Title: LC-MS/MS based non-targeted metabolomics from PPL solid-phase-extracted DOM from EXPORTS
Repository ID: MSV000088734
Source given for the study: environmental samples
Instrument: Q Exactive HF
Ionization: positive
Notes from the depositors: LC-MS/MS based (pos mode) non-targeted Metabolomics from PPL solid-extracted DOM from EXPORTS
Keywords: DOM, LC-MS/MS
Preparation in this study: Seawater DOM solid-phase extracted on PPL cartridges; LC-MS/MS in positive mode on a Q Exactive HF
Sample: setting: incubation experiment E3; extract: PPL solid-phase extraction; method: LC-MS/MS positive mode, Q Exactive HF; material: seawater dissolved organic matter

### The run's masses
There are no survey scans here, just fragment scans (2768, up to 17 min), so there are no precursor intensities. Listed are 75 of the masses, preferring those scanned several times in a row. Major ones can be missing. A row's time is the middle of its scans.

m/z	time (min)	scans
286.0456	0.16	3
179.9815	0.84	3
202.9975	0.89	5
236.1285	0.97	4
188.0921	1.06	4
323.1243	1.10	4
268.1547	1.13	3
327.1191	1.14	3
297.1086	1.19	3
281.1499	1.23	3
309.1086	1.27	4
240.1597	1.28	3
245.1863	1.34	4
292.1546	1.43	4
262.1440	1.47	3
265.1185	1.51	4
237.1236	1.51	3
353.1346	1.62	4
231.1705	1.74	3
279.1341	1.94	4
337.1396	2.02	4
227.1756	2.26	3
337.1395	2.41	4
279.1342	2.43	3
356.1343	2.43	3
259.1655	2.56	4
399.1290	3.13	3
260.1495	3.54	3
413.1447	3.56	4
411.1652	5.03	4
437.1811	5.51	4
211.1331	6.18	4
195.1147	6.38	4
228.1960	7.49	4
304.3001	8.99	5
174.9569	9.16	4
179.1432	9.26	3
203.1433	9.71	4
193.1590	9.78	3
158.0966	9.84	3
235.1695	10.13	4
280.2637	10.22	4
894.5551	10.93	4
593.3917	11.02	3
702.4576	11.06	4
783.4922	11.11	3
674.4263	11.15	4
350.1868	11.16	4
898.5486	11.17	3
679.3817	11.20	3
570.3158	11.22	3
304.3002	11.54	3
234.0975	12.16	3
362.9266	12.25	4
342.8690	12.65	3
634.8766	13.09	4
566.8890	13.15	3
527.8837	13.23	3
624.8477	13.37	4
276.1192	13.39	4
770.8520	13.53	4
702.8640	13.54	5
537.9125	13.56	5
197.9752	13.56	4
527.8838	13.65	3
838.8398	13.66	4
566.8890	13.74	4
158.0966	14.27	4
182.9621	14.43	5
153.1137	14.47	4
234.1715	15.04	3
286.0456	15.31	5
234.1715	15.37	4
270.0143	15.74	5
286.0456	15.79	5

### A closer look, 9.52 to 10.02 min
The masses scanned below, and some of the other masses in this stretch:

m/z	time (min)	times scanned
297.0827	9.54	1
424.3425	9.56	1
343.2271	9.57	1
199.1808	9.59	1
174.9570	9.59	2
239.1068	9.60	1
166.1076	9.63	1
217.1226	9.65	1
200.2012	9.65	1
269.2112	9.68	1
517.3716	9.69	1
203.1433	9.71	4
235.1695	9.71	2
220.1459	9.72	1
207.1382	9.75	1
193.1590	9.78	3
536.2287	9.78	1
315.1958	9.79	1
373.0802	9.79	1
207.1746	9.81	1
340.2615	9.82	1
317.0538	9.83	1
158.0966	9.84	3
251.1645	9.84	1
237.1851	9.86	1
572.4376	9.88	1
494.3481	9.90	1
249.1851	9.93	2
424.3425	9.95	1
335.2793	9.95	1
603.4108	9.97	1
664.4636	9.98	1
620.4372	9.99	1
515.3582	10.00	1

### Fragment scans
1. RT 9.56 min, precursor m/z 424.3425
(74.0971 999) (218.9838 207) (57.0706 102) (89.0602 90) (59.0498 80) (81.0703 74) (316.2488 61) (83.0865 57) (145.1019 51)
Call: Best ion formula, uncertain: C25H46NO4+.
Fragment ions: 57.0706 C4H9+ | 59.0498 C3H7O+ | 74.0971 C4H12N+ | 81.0703 C6H9+ | 83.0865 C6H11+ | 145.1019 C11H13+ | 316.2488 C17H34NO4+

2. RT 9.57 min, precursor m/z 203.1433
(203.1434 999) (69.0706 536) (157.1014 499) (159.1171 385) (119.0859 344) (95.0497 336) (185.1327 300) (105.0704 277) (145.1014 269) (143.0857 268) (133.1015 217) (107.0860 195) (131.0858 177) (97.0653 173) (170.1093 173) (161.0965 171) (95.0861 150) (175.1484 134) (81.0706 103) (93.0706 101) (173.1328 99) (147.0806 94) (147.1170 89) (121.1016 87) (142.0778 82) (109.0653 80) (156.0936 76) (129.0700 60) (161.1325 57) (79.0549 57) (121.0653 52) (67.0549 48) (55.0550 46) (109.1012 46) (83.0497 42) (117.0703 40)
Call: Composition C14H19O+; not identified further.
Fragment ions: 55.0550 C4H7+ | 67.0549 C5H7+ | 69.0706 C5H9+ | 79.0549 C6H7+ | 81.0706 C6H9+ | 83.0497 C5H7O+ | 93.0706 C7H9+ | 95.0497 C6H7O+ | 95.0861 C7H11+ | 97.0653 C6H9O+ | 105.0704 C8H9+ (C6H10O lost) | 107.0860 C8H11+ (C6H8O lost) | 109.0653 C7H9O+ (C7H10 lost) | 109.1012 C8H13+ (C6H6O lost) | 117.0703 C9H9+ (C5H10O lost) | 119.0859 C9H11+ (C5H8O lost) | 121.0653 C8H9O+ (C6H10 lost) | 121.1016 C9H13+ (C5H6O lost) | 129.0700 C10H9+ (C4H10O lost) | 131.0858 C10H11+ (C4H8O lost) | 133.1015 C10H13+ (C4H6O lost) | 142.0778 C11H10+• | 143.0857 C11H11+ (C3H8O lost) | 145.1014 C11H13+ (C3H6O lost) | 147.0806 C10H11O+ (C4H8 lost) | 147.1170 C11H15+ (C3H4O lost) | 156.0936 C12H12+• | 157.1014 C12H13+ (C2H6O lost) | 159.1171 C12H15+ (C2H4O lost) | 161.0965 C11H13O+ (C3H6 lost) | 161.1325 C12H17+ (C2H2O lost) | 170.1093 C13H14+• | 173.1328 C13H17+ (CH2O lost) | 175.1484 C13H19+ (CO lost) | 185.1327 C14H17+ (H2O lost) | 203.1434 C14H19O+ precursor

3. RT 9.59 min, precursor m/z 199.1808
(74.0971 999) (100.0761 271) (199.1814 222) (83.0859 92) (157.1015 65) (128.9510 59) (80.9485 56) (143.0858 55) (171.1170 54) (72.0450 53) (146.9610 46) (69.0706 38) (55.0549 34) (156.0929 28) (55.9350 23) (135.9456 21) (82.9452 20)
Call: Ion C11H23N2O+, likely [M+H]+ of C11H22N2O; structure open.
Structure candidates for C11H22N2O [M+H]+, most likely first: 3-cyclohexyl-1,1-diethylurea, CCN(CC)C(=O)NC1CCCCC1 0.27 | something else 0.73
Fragment ions: 72.0450 C3H6NO+ | 74.0971 C4H12N+ | 83.0859 C6H11+ | 100.0761 C5H10NO+ (C6H13N lost) | 199.1814 C11H23N2O+ precursor

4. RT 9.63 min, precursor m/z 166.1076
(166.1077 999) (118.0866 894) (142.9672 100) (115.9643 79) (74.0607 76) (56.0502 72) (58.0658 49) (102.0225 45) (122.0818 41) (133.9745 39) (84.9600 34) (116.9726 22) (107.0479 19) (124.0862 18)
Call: Composition C6H16NO4+; not identified further.
Structure candidates for C6H15NO4 [M+H]+, most likely first: 2-hydroxy-N,N-bis(2-hydroxyethyl)ethanamine oxide, [O-][N+](CCO)(CCO)CCO 0.48 | something else 0.52
Fragment ions: 56.0502 C3H6N+ | 58.0658 C3H8N+ | 74.0607 C3H8NO+ (C3H8O3 lost) | 118.0866 C5H12NO2+ (CH4O2 lost) | 122.0818 C4H12NO3+ (C2H4O lost) | 166.1077 C6H16NO4+ precursor

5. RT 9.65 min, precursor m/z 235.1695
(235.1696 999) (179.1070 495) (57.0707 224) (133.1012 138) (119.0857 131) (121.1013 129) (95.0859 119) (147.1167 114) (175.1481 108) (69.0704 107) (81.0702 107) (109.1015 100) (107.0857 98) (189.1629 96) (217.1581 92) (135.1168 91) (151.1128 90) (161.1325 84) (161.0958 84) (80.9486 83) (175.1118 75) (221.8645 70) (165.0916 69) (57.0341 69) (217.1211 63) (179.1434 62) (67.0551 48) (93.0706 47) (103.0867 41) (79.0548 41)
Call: Composition C15H23O2+; not identified further.
Fragment ions: 57.0341 C3H5O+ | 57.0707 C4H9+ | 67.0551 C5H7+ | 69.0704 C5H9+ | 79.0548 C6H7+ | 81.0702 C6H9+ | 93.0706 C7H9+ | 95.0859 C7H11+ | 107.0857 C8H11+ | 109.1015 C8H13+ | 119.0857 C9H11+ | 121.1013 C9H13+ | 133.1012 C10H13+ | 135.1168 C10H15+ | 147.1167 C11H15+ (C4H8O2 lost) | 151.1128 C10H15O+ (C5H8O lost) | 161.0958 C11H13O+ (C4H10O lost) | 161.1325 C12H17+ (C3H6O2 lost) | 165.0916 C10H13O2+ (C5H10 lost) | 175.1118 C12H15O+ (C3H8O lost) | 175.1481 C13H19+ (C2H4O2 lost) | 179.1070 C11H15O2+ (C4H8 lost) | 179.1434 C12H19O+ (C3H4O lost) | 235.1696 C15H23O2+ precursor

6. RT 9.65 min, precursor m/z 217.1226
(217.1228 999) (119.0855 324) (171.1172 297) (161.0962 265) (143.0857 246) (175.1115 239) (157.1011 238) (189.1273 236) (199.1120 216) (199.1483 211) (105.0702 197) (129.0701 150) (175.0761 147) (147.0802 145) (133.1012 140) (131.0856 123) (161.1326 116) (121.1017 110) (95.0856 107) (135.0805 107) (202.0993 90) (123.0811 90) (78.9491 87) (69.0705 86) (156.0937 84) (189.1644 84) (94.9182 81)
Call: Composition C14H17O2+; not identified further.
Fragment ions: 69.0705 C5H9+ | 95.0856 C7H11+ | 105.0702 C8H9+ | 119.0855 C9H11+ (C5H6O2 lost) | 121.1017 C9H13+ (C5H4O2 lost) | 123.0811 C8H11O+ (C6H6O lost) | 129.0701 C10H9+ (C4H8O2 lost) | 131.0856 C10H11+ (C4H6O2 lost) | 133.1012 C10H13+ (C4H4O2 lost) | 135.0805 C9H11O+ (C5H6O lost) | 143.0857 C11H11+ (C3H6O2 lost) | 147.0802 C10H11O+ (C4H6O lost) | 156.0937 C12H12+• | 157.1011 C12H13+ (C2H4O2 lost) | 161.0962 C11H13O+ (C3H4O lost) | 161.1326 C12H17+ (C2O2 lost) | 171.1172 C13H15+ (CH2O2 lost) | 175.0761 C11H11O2+ (C3H6 lost) | 175.1115 C12H15O+ (C2H2O lost) | 189.1273 C13H17O+ (CO lost) | 199.1120 C14H15O+ (H2O lost) | 202.0993 C13H14O2+• | 217.1228 C14H17O2+ precursor

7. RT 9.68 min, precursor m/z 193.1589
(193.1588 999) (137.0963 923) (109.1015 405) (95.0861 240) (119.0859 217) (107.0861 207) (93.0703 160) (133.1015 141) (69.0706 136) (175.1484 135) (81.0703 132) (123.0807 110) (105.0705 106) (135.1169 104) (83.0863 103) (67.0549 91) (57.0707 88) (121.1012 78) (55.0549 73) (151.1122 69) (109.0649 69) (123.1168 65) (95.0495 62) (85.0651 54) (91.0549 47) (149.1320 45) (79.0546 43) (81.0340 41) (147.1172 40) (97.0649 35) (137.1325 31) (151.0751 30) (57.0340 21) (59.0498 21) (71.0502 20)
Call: Ion C13H21O+, likely [M+H]+ of C13H20O; structure open.
Structure candidates for C13H20O [M+H]+, most likely first: beta-ionone, CC(=O)C=CC1=C(C)CCCC1(C)C 0.29 | 2-methyl-3-(2,6,6-trimethylcyclohex-2-en-1-yl)prop-2-enal, CC(C=O)=CC1C(C)=CCCC1(C)C 0.04 | 3a,6-dimethyl-6a-propan-2-yl-3,4-dihydro-1H-pentalen-2-one, CC1=CCC2(C)CC(=O)CC12C(C)C 0.04 | CC(C)=C1CCC2(C)CC(=O)CC12C 0.03 | something else 0.60
Fragment ions: 55.0549 C4H7+ | 57.0707 C4H9+ | 67.0549 C5H7+ | 69.0706 C5H9+ | 79.0546 C6H7+ | 81.0340 C5H5O+ | 81.0703 C6H9+ | 83.0863 C6H11+ | 85.0651 C5H9O+ | 91.0549 C7H7+ | 93.0703 C7H9+ | 95.0495 C6H7O+ (C7H14 lost) | 95.0861 C7H11+ (C6H10O lost) | 105.0705 C8H9+ (C5H12O lost) | 107.0861 C8H11+ (C5H10O lost) | 109.0649 C7H9O+ (C6H12 lost) | 109.1015 C8H13+ (C5H8O lost) | 119.0859 C9H11+ (C4H10O lost) | 121.1012 C9H13+ (C4H8O lost) | 123.0807 C8H11O+ (C5H10 lost) | 123.1168 C9H15+ (C4H6O lost) | 133.1015 C10H13+ (C3H8O lost) | 135.1169 C10H15+ (C3H6O lost) | 137.0963 C9H13O+ (C4H8 lost) | 147.1172 C11H15+ (C2H6O lost) | 149.1320 C11H17+ (C2H4O lost) | 151.1122 C10H15O+ (C3H6 lost) | 175.1484 C13H19+ (H2O lost) | 193.1588 C13H21O+ precursor

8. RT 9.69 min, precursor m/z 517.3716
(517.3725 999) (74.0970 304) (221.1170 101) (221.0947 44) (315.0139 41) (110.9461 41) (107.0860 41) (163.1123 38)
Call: Best ion formula, uncertain: C26H54NaO8+. This ion alone may not settle the call.

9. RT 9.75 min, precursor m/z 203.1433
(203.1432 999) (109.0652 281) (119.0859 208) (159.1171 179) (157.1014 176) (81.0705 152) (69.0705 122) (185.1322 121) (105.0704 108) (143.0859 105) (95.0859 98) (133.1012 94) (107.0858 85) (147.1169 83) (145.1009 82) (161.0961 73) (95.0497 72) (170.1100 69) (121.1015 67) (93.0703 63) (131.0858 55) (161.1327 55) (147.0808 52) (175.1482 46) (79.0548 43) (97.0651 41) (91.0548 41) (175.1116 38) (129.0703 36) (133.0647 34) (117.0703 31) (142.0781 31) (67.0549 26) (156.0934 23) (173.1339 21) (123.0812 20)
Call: Composition C14H19O+; not identified further.
Fragment ions: 67.0549 C5H7+ | 69.0705 C5H9+ | 79.0548 C6H7+ | 81.0705 C6H9+ | 91.0548 C7H7+ | 93.0703 C7H9+ | 95.0497 C6H7O+ | 95.0859 C7H11+ | 97.0651 C6H9O+ | 105.0704 C8H9+ (C6H10O lost) | 107.0858 C8H11+ (C6H8O lost) | 109.0652 C7H9O+ (C7H10 lost) | 117.0703 C9H9+ (C5H10O lost) | 119.0859 C9H11+ (C5H8O lost) | 121.1015 C9H13+ (C5H6O lost) | 123.0812 C8H11O+ (C6H8 lost) | 129.0703 C10H9+ (C4H10O lost) | 131.0858 C10H11+ (C4H8O lost) | 133.0647 C9H9O+ (C5H10 lost) | 133.1012 C10H13+ (C4H6O lost) | 142.0781 C11H10+• | 143.0859 C11H11+ (C3H8O lost) | 145.1009 C11H13+ (C3H6O lost) | 147.0808 C10H11O+ (C4H8 lost) | 147.1169 C11H15+ (C3H4O lost) | 157.1014 C12H13+ (C2H6O lost) | 159.1171 C12H15+ (C2H4O lost) | 161.0961 C11H13O+ (C3H6 lost) | 161.1327 C12H17+ (C2H2O lost) | 170.1100 C13H14+• | 173.1339 C13H17+ (CH2O lost) | 175.1116 C12H15O+ (C2H4 lost) | 175.1482 C13H19+ (CO lost) | 185.1322 C14H17+ (H2O lost) | 203.1432 C14H19O+ precursor

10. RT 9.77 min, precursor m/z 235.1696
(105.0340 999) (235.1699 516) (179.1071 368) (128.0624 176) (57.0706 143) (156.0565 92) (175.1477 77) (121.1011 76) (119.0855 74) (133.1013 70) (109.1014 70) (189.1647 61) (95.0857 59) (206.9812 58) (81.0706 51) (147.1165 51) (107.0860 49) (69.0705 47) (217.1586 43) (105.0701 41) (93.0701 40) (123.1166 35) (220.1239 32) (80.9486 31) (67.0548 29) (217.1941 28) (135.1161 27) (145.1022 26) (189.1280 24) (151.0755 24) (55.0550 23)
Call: Composition C15H23O2+; not identified further.
Fragment ions: 57.0706 C4H9+ | 69.0705 C5H9+ | 81.0706 C6H9+ | 95.0857 C7H11+ | 105.0340 C7H5O+ | 105.0701 C8H9+ | 107.0860 C8H11+ | 109.1014 C8H13+ | 119.0855 C9H11+ | 121.1011 C9H13+ | 128.0624 C10H8+• | 133.1013 C10H13+ | 147.1165 C11H15+ (C4H8O2 lost) | 179.1071 C11H15O2+ (C4H8 lost) | 189.1647 C14H21+ (CH2O2 lost) | 217.1586 C15H21O+ (H2O lost) | 235.1699 C15H23O2+ precursor

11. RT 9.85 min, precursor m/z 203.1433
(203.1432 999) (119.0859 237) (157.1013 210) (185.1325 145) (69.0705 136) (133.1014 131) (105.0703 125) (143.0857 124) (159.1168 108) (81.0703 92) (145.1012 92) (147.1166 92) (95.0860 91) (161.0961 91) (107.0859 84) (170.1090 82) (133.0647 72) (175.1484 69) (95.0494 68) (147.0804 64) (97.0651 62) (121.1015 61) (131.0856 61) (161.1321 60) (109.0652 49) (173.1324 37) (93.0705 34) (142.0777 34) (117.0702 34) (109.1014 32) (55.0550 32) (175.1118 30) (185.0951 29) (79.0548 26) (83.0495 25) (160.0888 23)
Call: Composition C14H19O+; not identified further.
Fragment ions: 55.0550 C4H7+ | 69.0705 C5H9+ | 79.0548 C6H7+ | 81.0703 C6H9+ | 83.0495 C5H7O+ | 93.0705 C7H9+ | 95.0494 C6H7O+ | 95.0860 C7H11+ | 97.0651 C6H9O+ | 105.0703 C8H9+ (C6H10O lost) | 107.0859 C8H11+ (C6H8O lost) | 109.0652 C7H9O+ (C7H10 lost) | 109.1014 C8H13+ (C6H6O lost) | 117.0702 C9H9+ (C5H10O lost) | 119.0859 C9H11+ (C5H8O lost) | 121.1015 C9H13+ (C5H6O lost) | 131.0856 C10H11+ (C4H8O lost) | 133.0647 C9H9O+ (C5H10 lost) | 133.1014 C10H13+ (C4H6O lost) | 142.0777 C11H10+• | 143.0857 C11H11+ (C3H8O lost) | 145.1012 C11H13+ (C3H6O lost) | 147.0804 C10H11O+ (C4H8 lost) | 147.1166 C11H15+ (C3H4O lost) | 157.1013 C12H13+ (C2H6O lost) | 159.1168 C12H15+ (C2H4O lost) | 161.0961 C11H13O+ (C3H6 lost) | 161.1321 C12H17+ (C2H2O lost) | 170.1090 C13H14+• | 173.1324 C13H17+ (CH2O lost) | 175.1118 C12H15O+ (C2H4 lost) | 175.1484 C13H19+ (CO lost) | 185.1325 C14H17+ (H2O lost) | 203.1432 C14H19O+ precursor

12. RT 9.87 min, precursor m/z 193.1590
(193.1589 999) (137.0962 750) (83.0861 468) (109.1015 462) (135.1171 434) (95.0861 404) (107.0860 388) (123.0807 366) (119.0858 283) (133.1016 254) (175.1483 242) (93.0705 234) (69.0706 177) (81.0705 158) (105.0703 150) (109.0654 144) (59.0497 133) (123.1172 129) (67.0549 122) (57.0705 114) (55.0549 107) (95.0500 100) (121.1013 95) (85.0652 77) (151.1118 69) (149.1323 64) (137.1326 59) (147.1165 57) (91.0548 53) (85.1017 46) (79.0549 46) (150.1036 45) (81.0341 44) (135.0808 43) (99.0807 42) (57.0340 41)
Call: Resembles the [M+H]+ spectrum of Nootkatone (C=C(C)C1CCC2=CC(=O)CC(C)C2(C)C1, m/z 219.1743); the precursor differs by -C2H2. So [M+H]+ of C13H20O. Suggests C2H2 fewer. Treat the relationship as a lead only.
Fragment ions: 55.0549 C4H7+ | 57.0340 C3H5O+ | 57.0705 C4H9+ | 67.0549 C5H7+ | 69.0706 C5H9+ | 79.0549 C6H7+ | 81.0705 C6H9+ | 83.0861 C6H11+ | 85.0652 C5H9O+ | 93.0705 C7H9+ | 95.0500 C6H7O+ (C7H14 lost) | 95.0861 C7H11+ (C6H10O lost) | 99.0807 C6H11O+ (C7H10 lost) | 105.0703 C8H9+ (C5H12O lost) | 107.0860 C8H11+ (C5H10O lost) | 109.0654 C7H9O+ (C6H12 lost) | 109.1015 C8H13+ (C5H8O lost) | 119.0858 C9H11+ (C4H10O lost) | 121.1013 C9H13+ (C4H8O lost) | 123.0807 C8H11O+ (C5H10 lost) | 123.1172 C9H15+ (C4H6O lost) | 133.1016 C10H13+ (C3H8O lost) | 135.0808 C9H11O+ (C4H10 lost) | 135.1171 C10H15+ (C3H6O lost) | 137.0962 C9H13O+ (C4H8 lost) | 147.1165 C11H15+ (C2H6O lost) | 149.1323 C11H17+ (C2H4O lost) | 151.1118 C10H15O+ (C3H6 lost) | 175.1483 C13H19+ (H2O lost) | 193.1589 C13H21O+ precursor

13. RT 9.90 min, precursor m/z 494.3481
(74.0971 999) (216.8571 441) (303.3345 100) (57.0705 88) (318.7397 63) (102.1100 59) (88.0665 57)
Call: Fragments with one fitting formula: 74.0971 C4H12N+, 57.0705 C4H9+.

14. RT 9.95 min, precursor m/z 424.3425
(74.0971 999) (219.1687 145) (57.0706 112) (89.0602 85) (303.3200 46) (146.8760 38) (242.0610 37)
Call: Best ion formula, uncertain: C25H46NO4+.
Fragment ions: 57.0706 C4H9+ | 74.0971 C4H12N+

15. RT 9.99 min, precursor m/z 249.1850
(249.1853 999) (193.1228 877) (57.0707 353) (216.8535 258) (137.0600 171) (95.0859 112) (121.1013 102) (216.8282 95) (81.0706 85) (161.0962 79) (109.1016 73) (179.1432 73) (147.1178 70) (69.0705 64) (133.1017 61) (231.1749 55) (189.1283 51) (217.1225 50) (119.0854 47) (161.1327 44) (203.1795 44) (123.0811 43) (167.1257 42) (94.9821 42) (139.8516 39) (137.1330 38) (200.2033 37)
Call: Ion C16H25O2+, likely [M+H]+ of C16H24O2; structure open.
Structure candidates for C16H24O2 [M+H]+, most likely first: 3',5'-Bis(tert-butyl)-4'-hydroxyacetophenone, CC(=O)c1cc(C(C)(C)C)c(O)c(C(C)(C)C)c1 0.08 | CC(C)(C)C1=CC(=CCO)C=C(C(C)(C)C)C1=O 0.04 | something else 0.88
Fragment ions: 57.0707 C4H9+ | 69.0705 C5H9+ | 81.0706 C6H9+ | 95.0859 C7H11+ | 109.1016 C8H13+ | 119.0854 C9H11+ | 121.1013 C9H13+ | 123.0811 C8H11O+ | 133.1017 C10H13+ | 137.0600 C8H9O2+ | 137.1330 C10H17+ | 147.1178 C11H15+ | 161.0962 C11H13O+ (C5H12O lost) | 161.1327 C12H17+ (C4H8O2 lost) | 179.1432 C12H19O+ (C4H6O lost) | 189.1283 C13H17O+ (C3H8O lost) | 193.1228 C12H17O2+ (C4H8 lost) | 203.1795 C15H23+ (CH2O2 lost) | 231.1749 C16H23O+ (H2O lost) | 249.1853 C16H25O2+ precursor

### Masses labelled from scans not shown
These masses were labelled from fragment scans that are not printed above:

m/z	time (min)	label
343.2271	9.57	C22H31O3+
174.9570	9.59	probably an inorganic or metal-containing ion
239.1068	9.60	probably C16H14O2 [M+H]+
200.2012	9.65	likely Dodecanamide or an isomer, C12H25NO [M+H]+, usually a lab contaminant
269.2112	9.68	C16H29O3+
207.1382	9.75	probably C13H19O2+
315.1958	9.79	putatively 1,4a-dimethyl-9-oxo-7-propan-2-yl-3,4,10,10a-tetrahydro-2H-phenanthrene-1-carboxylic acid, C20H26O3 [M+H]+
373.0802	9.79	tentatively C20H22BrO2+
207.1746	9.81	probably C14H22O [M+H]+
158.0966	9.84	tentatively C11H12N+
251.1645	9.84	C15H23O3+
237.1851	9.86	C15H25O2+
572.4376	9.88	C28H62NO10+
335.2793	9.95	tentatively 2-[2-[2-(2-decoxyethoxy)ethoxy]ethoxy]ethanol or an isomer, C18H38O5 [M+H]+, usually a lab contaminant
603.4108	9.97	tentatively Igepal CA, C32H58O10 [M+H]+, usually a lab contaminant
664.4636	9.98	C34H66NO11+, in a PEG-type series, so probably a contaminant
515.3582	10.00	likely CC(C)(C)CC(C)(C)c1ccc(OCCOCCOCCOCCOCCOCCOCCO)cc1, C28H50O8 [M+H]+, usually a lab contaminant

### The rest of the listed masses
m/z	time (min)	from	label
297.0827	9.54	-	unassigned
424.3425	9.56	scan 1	tentatively C25H46NO4+
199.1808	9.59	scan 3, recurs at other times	probably C11H22N2O [M+H]+ (perhaps background, or a peak's tail)
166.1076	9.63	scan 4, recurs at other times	C6H16NO4+ (perhaps background, or a peak's tail)
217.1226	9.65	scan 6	C14H17O2+
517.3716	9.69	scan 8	tentatively C26H54NaO8+
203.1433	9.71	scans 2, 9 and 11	C14H19O+
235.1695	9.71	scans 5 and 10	C15H23O2+
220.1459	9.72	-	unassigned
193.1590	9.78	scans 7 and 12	probably C13H20O [M+H]+
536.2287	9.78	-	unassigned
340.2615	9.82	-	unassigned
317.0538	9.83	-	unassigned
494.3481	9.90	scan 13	unassigned
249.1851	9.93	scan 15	probably C16H24O2 [M+H]+
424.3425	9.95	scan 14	tentatively C25H46NO4+
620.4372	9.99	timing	probably [M+NH4]+ of the molecule that gives 603.4108 (tentatively Igepal CA), usually a lab contaminant

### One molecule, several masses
- At 9.97 min, 2 masses probably come from one molecule, tentatively Igepal CA (C32H58O10), usually a lab contaminant: 603.4108 [M+H]+ and 620.4372 [M+NH4]+.